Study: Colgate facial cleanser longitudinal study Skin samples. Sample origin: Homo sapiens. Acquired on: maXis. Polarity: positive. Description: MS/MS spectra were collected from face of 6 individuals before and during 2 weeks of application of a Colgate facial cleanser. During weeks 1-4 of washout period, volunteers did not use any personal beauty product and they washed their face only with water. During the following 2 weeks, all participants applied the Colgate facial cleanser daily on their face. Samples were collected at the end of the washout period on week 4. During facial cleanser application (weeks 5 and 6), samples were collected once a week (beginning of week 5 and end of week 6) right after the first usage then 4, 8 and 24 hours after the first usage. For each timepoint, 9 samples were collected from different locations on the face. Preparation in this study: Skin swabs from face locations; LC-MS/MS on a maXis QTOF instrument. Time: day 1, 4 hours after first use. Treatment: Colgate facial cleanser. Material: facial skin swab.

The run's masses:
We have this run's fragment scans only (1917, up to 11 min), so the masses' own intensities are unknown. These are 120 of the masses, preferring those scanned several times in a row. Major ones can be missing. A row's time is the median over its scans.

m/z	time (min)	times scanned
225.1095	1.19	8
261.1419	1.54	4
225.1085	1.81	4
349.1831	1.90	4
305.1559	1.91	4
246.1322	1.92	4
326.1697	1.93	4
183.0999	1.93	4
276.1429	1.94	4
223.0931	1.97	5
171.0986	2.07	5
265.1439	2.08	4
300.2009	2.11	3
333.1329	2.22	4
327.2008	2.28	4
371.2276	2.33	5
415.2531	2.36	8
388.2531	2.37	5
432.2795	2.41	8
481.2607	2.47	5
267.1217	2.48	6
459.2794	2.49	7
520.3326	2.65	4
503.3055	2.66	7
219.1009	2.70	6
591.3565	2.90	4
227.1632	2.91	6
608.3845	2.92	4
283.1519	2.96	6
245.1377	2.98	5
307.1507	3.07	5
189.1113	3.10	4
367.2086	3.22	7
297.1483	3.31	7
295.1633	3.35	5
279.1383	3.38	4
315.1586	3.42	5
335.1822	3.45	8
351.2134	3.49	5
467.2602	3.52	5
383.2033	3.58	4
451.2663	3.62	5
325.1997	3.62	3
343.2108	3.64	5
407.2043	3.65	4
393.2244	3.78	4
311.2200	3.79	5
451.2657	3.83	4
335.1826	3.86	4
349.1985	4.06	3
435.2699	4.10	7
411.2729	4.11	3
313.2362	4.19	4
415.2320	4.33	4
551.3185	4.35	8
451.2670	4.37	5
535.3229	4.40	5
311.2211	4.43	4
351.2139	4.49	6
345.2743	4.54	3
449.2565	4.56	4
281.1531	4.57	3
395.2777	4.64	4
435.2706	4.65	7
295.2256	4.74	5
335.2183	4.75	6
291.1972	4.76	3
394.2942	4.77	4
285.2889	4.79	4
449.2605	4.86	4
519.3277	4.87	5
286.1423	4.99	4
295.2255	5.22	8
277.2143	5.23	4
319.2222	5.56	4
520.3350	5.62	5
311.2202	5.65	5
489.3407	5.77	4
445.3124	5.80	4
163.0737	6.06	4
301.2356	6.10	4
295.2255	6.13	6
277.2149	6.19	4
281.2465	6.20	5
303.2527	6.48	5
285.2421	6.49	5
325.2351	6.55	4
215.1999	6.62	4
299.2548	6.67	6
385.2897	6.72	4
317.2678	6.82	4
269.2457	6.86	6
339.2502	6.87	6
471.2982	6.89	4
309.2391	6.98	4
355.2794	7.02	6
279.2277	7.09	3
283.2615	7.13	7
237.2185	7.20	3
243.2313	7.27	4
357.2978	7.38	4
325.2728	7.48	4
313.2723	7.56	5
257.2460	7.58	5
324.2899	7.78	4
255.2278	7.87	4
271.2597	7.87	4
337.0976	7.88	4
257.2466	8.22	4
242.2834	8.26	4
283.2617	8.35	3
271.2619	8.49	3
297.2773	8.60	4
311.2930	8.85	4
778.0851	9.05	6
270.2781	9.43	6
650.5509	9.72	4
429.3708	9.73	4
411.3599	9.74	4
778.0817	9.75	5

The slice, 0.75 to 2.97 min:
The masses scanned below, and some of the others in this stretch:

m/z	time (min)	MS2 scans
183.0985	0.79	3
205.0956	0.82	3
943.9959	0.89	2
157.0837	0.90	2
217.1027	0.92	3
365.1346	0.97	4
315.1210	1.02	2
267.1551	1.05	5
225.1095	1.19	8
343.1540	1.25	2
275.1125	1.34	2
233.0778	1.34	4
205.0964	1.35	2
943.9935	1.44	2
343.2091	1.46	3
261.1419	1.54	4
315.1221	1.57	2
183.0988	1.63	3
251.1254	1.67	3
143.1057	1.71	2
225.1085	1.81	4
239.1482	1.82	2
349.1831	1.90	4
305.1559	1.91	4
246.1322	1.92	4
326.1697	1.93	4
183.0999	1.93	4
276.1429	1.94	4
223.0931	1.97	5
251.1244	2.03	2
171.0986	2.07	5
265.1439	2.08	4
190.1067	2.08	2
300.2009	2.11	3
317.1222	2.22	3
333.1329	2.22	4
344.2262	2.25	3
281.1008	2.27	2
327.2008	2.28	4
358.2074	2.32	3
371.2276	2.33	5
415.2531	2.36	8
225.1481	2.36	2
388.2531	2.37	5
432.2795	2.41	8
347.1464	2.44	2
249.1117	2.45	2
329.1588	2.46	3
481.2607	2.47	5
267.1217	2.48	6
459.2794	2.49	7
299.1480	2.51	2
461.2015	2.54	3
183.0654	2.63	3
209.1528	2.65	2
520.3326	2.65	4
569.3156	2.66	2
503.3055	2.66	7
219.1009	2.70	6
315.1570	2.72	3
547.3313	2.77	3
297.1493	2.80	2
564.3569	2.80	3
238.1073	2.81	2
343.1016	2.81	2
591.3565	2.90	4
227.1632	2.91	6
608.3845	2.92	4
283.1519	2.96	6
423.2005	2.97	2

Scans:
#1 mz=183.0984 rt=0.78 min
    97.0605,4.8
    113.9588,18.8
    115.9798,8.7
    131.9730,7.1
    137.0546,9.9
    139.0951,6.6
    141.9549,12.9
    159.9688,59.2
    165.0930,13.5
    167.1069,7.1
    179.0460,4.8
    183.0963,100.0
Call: Likely inorganic or metal-containing ion.

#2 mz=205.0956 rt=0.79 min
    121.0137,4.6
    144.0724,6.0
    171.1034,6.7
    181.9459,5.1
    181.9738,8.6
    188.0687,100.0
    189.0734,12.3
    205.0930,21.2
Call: Composition C11H13N2O2+; not identified further. This scan alone may not settle the call.

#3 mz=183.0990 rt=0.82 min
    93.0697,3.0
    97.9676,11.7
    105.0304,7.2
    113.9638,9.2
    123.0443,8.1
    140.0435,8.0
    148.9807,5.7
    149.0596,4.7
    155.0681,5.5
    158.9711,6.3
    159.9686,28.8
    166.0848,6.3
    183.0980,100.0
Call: Likely inorganic or metal-containing ion. This scan alone may not settle the call.

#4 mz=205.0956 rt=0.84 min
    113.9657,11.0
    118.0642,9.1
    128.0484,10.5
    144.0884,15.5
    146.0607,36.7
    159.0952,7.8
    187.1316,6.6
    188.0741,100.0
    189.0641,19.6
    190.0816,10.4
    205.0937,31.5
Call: Composition C11H13N2O2+; not identified further. This scan alone may not settle the call. Some main peaks are unassigned, so the spectrum may be mixed.

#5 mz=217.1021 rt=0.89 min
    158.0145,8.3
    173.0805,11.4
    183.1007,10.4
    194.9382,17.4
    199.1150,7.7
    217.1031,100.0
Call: Best ion formula, uncertain: C6H13N6O3+. This scan alone may not settle the call.

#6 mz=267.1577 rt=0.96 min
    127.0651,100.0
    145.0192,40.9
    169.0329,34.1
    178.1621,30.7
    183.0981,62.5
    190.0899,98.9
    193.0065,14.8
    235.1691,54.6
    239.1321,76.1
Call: Best ion formula, uncertain: C15H23O4+. This scan alone may not settle the call.

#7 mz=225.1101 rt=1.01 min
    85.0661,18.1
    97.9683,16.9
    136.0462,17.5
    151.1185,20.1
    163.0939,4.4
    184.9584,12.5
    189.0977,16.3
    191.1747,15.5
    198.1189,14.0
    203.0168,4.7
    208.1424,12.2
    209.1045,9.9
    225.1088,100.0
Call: Best ion formula, uncertain: C10H18NaO4+. This scan alone may not settle the call.

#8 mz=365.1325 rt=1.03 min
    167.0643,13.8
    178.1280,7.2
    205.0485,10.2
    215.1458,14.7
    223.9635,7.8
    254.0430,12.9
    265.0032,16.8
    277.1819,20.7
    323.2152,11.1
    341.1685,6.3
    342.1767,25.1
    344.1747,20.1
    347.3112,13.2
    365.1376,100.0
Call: Best ion formula, uncertain: C20H22NaO5+. Another ion of the same compound would help confirm this.

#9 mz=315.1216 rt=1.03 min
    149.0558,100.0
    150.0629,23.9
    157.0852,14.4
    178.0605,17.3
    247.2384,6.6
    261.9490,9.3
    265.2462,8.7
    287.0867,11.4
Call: Composition C18H19O5+; not identified further. This scan alone may not settle the call. Some main peaks are unassigned, so the spectrum may be mixed.

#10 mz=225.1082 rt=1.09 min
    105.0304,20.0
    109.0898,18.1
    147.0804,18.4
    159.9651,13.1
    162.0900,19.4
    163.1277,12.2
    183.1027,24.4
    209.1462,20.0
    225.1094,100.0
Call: Best ion formula, uncertain: C10H18NaO4+. This scan alone may not settle the call.

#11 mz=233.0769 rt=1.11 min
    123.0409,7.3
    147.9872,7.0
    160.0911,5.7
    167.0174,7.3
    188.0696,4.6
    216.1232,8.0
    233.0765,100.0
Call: Best ion formula, uncertain: C11H14NaO4+. This scan alone may not settle the call.

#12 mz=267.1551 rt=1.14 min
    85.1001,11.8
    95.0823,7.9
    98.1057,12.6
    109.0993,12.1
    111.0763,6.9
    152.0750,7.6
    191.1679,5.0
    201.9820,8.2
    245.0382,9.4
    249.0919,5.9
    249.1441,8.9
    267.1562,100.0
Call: Best ion formula, uncertain: C13H24NaO4+. This scan alone may not settle the call.

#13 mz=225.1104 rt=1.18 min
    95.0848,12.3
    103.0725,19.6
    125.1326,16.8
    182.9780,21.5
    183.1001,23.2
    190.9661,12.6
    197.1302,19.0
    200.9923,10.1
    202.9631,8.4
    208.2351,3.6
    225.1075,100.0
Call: Losses from the precursor: C2H2O to 183.1001. By mass alone: 125.1326 C9H17+.

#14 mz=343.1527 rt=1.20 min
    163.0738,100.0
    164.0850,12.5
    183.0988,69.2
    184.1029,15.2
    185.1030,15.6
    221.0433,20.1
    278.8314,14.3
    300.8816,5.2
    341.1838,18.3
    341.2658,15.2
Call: Best ion formula, uncertain: C20H23O5+.

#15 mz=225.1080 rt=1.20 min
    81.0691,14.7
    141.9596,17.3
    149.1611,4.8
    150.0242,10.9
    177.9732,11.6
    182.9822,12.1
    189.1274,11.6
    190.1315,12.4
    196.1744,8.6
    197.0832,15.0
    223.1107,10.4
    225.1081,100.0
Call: Best ion formula, uncertain: C10H18NaO4+. This scan alone may not settle the call.

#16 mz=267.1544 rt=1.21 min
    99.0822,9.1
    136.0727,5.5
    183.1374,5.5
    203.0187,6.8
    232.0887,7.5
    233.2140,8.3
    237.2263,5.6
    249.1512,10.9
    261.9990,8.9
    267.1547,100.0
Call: Best ion formula, uncertain: C13H24NaO4+. This scan alone may not settle the call.

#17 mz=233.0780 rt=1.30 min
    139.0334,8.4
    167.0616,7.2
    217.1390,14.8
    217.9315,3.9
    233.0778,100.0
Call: Best ion formula, uncertain: C11H14NaO4+. This scan alone may not settle the call.

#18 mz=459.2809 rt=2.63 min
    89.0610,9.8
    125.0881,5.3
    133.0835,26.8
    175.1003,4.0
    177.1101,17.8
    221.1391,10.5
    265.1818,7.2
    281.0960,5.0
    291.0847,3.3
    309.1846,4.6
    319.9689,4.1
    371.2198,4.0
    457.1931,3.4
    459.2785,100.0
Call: Best ion formula, uncertain: C20H43O11+.

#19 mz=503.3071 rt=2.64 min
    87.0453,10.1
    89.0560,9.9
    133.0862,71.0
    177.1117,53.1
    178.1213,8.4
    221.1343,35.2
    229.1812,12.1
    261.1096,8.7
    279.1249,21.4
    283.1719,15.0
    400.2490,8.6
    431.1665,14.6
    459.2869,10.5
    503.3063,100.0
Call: Composition C22H47O12+; not identified further. This scan alone may not settle the call.

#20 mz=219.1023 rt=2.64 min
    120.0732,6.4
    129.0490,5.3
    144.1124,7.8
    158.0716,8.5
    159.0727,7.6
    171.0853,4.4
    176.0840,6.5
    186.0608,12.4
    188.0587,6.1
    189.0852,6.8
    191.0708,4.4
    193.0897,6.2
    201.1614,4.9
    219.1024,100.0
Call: Best ion formula, uncertain: C13H15O3+. This scan alone may not settle the call.

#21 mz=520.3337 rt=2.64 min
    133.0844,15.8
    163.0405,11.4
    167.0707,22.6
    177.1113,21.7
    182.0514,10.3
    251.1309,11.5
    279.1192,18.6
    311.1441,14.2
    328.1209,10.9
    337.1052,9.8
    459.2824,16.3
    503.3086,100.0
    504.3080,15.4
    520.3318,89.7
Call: [M+NH4]+ of C22H46O12, probably undecaethylene glycol, OCCOCCOCCOCCOCCOCCOCCOCCOCCOCCOCCO. This scan alone may not settle the call.
Ranked candidates for C22H46O12 [M+NH4]+: 0.87 undecaethylene glycol, OCCOCCOCCOCCOCCOCCOCCOCCOCCOCCOCCO; 0.13 not listed
Fragment ions: 133.0844 C6H13O3+ from *CCOCCOCCO; 167.0707 C9H11O3+; 177.1113 C8H17O4+ from *CCOCCOCCOCCO; 459.2824 C20H43O11+ from *OCCOCCOCCOCCOCCOCCOCCOCCOCCOCCO; 503.3086 C22H47O12+ loss of NH3; 520.3318 C22H50NO12+ (precursor)

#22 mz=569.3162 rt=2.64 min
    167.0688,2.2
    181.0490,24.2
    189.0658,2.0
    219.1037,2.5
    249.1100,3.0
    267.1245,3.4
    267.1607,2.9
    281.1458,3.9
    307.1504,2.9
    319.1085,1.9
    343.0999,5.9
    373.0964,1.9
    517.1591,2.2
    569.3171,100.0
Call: [M+Na]+ of C24H50O13; best candidate, uncertain: dodecaethylene glycol, OCCOCCOCCOCCOCCOCCOCCOCCOCCOCCOCCOCCO. Another ion of the same compound would help confirm this.
Fragment ions: 181.0490 C9H9O4+; 267.1245 C14H19O5+; 267.1607 C15H23O4+; 373.0964 C10H22NaO13+ loss of C14H28; 569.3171 C24H50NaO13+ (precursor)

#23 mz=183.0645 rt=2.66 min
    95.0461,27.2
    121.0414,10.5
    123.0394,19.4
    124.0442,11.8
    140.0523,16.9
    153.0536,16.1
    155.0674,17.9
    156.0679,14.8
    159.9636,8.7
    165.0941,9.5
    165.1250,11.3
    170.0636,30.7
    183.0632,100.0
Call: Composition C9H11O4+; not identified further. This scan alone may not settle the call.

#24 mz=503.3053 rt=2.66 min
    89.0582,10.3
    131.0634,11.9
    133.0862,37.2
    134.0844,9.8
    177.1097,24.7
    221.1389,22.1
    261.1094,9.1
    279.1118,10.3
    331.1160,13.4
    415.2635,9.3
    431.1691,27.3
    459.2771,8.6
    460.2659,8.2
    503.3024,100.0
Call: Elutes with scan 21, and the two masses fit one molecule, C22H46O12, as [M+NH4]+ there and [M+H]+ here. [M+H]+ of C22H46O12, probably undecaethylene glycol, OCCOCCOCCOCCOCCOCCOCCOCCOCCOCCOCCO.

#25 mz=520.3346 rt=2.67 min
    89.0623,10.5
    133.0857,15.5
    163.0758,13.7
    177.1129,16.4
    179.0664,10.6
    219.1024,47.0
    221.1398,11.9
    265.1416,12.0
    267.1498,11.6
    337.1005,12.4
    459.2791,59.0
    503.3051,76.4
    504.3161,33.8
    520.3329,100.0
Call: [M+NH4]+ of C22H46O12, probably undecaethylene glycol, OCCOCCOCCOCCOCCOCCOCCOCCOCCOCCOCCO. This scan alone may not settle the call.
Ranked candidates for C22H46O12 [M+NH4]+: 0.86 undecaethylene glycol, OCCOCCOCCOCCOCCOCCOCCOCCOCCOCCOCCO; 0.14 not listed
Fragment ions: 133.0857 C6H13O3+ from *CCOCCOCCO; 163.0758 C10H11O2+; 177.1129 C8H17O4+ from *CCOCCOCCOCCO; 219.1024 C13H15O3+; 265.1416 C15H21O4+; 459.2791 C20H43O11+ from *OCCOCCOCCOCCOCCOCCOCCOCCOCCOCCO; 503.3051 C22H47O12+ loss of NH3; 520.3329 C22H50NO12+ (precursor)

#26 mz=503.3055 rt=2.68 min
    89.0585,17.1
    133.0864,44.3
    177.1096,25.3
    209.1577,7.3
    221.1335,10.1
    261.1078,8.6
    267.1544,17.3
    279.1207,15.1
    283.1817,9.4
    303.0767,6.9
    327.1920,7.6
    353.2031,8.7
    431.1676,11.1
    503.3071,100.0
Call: Elutes with scan 21, and together they fit one molecule, C22H46O12, as [M+NH4]+ there and [M+H]+ here. [M+H]+ of C22H46O12, probably undecaethylene glycol, OCCOCCOCCOCCOCCOCCOCCOCCOCCOCCOCCO.

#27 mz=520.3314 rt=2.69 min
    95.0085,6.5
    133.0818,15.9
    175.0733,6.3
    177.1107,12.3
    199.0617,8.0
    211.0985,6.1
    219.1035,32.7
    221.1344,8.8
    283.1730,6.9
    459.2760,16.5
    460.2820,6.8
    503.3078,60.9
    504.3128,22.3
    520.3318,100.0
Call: Composition C22H50NO12+; not identified further. Class: Organooxygen compounds. This scan alone may not settle the call.
Fragment ions: 177.1107 C8H17O4+; 283.1730 C12H27O7+; 459.2760 C20H43O11+ loss of C2H7NO; 503.3078 C22H47O12+ loss of NH3; 520.3318 C22H50NO12+ (precursor)

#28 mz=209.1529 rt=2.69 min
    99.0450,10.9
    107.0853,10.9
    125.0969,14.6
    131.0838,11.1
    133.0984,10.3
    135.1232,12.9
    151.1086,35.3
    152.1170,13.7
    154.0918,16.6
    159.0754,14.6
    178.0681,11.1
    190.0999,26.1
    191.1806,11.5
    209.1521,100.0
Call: Composition C13H21O2+; not identified further. This scan alone may not settle the call.

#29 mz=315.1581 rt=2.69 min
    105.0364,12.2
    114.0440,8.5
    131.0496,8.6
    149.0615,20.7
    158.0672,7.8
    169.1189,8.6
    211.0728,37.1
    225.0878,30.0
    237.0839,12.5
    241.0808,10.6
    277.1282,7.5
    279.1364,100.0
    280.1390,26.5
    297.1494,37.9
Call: C19H23O4+; most likely C19H22O4 as [M+H]+. No structure assigned. Some main peaks are unassigned, so the spectrum may be mixed.

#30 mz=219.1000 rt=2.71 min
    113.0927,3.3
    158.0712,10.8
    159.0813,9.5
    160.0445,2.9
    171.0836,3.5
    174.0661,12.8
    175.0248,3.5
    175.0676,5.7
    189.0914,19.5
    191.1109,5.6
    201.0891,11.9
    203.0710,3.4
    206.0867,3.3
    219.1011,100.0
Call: Best ion formula, uncertain: C13H15O3+.
Fragment ions: 159.0813 C11H11O+ loss of C2H4O2; 189.0914 C12H13O2+ loss of CH2O; 201.0891 C13H13O2+ loss of H2O; 203.0710 C12H11O3+ loss of CH4; 219.1011 C13H15O3+ (precursor)

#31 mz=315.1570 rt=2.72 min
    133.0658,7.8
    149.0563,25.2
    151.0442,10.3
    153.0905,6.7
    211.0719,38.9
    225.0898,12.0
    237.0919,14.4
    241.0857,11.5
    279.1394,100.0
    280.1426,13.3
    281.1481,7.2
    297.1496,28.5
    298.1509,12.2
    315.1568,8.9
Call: Best ion formula, uncertain: C19H23O4+.
Fragment ions: 133.0658 C9H9O+ loss of C10H14O3; 153.0905 C9H13O2+ loss of C10H10O2; 225.0898 C15H13O2+ loss of C4H10O2; 237.0919 C16H13O2+; 241.0857 C15H13O3+ loss of C4H10O; 279.1394 C19H19O2+ loss of 2 H2O; 297.1496 C19H21O3+ loss of H2O; 315.1568 C19H23O4+ (precursor)

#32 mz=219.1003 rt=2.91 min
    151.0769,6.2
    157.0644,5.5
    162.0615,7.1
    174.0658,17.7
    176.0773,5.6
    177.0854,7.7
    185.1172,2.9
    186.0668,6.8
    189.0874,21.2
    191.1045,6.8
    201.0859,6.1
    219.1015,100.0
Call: Composition C13H15O3+; not identified further. This scan alone may not settle the call.

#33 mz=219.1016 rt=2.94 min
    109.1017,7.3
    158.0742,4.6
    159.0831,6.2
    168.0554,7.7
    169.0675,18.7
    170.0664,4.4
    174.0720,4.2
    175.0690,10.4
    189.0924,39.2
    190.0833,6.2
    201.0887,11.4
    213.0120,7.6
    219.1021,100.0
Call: Composition C13H15O3+; not identified further. This scan alone may not settle the call.

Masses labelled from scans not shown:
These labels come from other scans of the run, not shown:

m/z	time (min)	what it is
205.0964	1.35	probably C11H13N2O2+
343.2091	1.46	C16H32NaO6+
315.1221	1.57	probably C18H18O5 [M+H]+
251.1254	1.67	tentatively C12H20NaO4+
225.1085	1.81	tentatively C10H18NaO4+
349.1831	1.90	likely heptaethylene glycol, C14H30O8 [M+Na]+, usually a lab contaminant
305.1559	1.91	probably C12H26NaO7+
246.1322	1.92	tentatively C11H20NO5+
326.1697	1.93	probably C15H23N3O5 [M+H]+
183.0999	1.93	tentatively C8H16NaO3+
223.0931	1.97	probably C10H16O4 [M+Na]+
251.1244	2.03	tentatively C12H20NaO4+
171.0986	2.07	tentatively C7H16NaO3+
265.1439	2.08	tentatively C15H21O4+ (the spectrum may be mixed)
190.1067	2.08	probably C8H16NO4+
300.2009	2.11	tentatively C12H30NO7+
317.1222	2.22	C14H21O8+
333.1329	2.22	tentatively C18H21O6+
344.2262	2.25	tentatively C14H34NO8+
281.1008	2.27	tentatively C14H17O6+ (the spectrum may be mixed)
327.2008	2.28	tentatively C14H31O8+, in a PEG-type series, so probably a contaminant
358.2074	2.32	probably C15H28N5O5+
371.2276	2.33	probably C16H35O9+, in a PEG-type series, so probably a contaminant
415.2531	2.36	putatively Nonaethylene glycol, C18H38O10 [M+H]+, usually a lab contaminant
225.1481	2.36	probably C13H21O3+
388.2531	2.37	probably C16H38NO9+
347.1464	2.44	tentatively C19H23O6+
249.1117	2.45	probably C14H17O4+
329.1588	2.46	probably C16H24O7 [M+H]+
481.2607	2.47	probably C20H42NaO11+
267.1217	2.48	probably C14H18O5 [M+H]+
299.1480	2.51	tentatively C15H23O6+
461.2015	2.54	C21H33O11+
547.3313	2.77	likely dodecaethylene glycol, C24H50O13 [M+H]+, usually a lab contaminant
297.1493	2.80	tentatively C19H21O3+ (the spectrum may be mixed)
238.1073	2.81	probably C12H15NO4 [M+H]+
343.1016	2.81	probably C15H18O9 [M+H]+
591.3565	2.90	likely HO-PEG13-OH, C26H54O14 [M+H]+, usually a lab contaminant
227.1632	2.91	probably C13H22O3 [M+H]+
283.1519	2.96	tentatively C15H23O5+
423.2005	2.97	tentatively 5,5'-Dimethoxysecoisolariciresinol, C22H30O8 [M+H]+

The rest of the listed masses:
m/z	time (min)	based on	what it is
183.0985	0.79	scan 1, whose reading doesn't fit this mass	unknown
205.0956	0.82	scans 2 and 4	probably C11H13N2O2+
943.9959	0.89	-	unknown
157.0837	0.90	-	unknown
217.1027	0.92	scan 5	tentatively C6H13N6O3+
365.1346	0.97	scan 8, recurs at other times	tentatively C20H22NaO5+ (perhaps background, or a peak's tail)
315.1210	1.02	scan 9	probably C18H19O5+ (the spectrum may be mixed)
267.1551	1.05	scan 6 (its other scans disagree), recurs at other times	tentatively C15H23O4+ (perhaps background, or a peak's tail)
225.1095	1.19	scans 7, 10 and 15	tentatively C10H18NaO4+
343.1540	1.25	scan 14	tentatively C20H23O5+
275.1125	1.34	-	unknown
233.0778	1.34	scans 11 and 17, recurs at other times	tentatively C11H14NaO4+ (perhaps background, or a peak's tail)
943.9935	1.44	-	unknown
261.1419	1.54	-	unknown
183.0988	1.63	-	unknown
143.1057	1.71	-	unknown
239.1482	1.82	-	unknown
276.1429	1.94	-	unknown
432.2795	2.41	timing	probably [M+NH4]+ of the molecule that gives 415.2531 (putatively Nonaethylene glycol), usually a lab contaminant
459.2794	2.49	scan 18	tentatively C20H43O11+, in a PEG-type series, so probably a contaminant
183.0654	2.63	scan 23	probably C9H11O4+
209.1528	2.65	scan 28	probably C13H21O2+
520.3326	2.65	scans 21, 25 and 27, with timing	probably [M+NH4]+ of the molecule that gives 503.3055 (likely undecaethylene glycol), usually a lab contaminant
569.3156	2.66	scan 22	tentatively dodecaethylene glycol, C24H50O13 [M+Na]+, usually a lab contaminant
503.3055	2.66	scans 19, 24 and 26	likely undecaethylene glycol, C22H46O12 [M+H]+, usually a lab contaminant
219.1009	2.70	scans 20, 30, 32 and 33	tentatively C13H15O3+
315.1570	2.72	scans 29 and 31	probably C19H22O4 [M+H]+ (the spectrum may be mixed)
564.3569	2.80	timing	probably [M+NH4]+ of the molecule that gives 547.3313 (likely dodecaethylene glycol), usually a lab contaminant
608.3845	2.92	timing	probably [M+NH4]+ of the molecule that gives 591.3565 (likely HO-PEG13-OH), usually a lab contaminant

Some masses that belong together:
- At 2.36 min, 2 masses probably come from one molecule, putatively Nonaethylene glycol (C18H38O10), usually a lab contaminant: 415.2531 [M+H]+ and 432.2795 [M+NH4]+.
- At 2.66 min, 2 masses probably come from one molecule, likely undecaethylene glycol (C22H46O12), usually a lab contaminant: 503.3055 [M+H]+ and 520.3326 [M+NH4]+.
- At 2.77 min, 2 masses probably come from one molecule, likely dodecaethylene glycol (C24H50O13), usually a lab contaminant: 547.3313 [M+H]+ and 564.3569 [M+NH4]+.
- At 2.90 min, 2 masses probably come from one molecule, likely HO-PEG13-OH (C26H54O14), usually a lab contaminant: 591.3565 [M+H]+ and 608.3845 [M+NH4]+.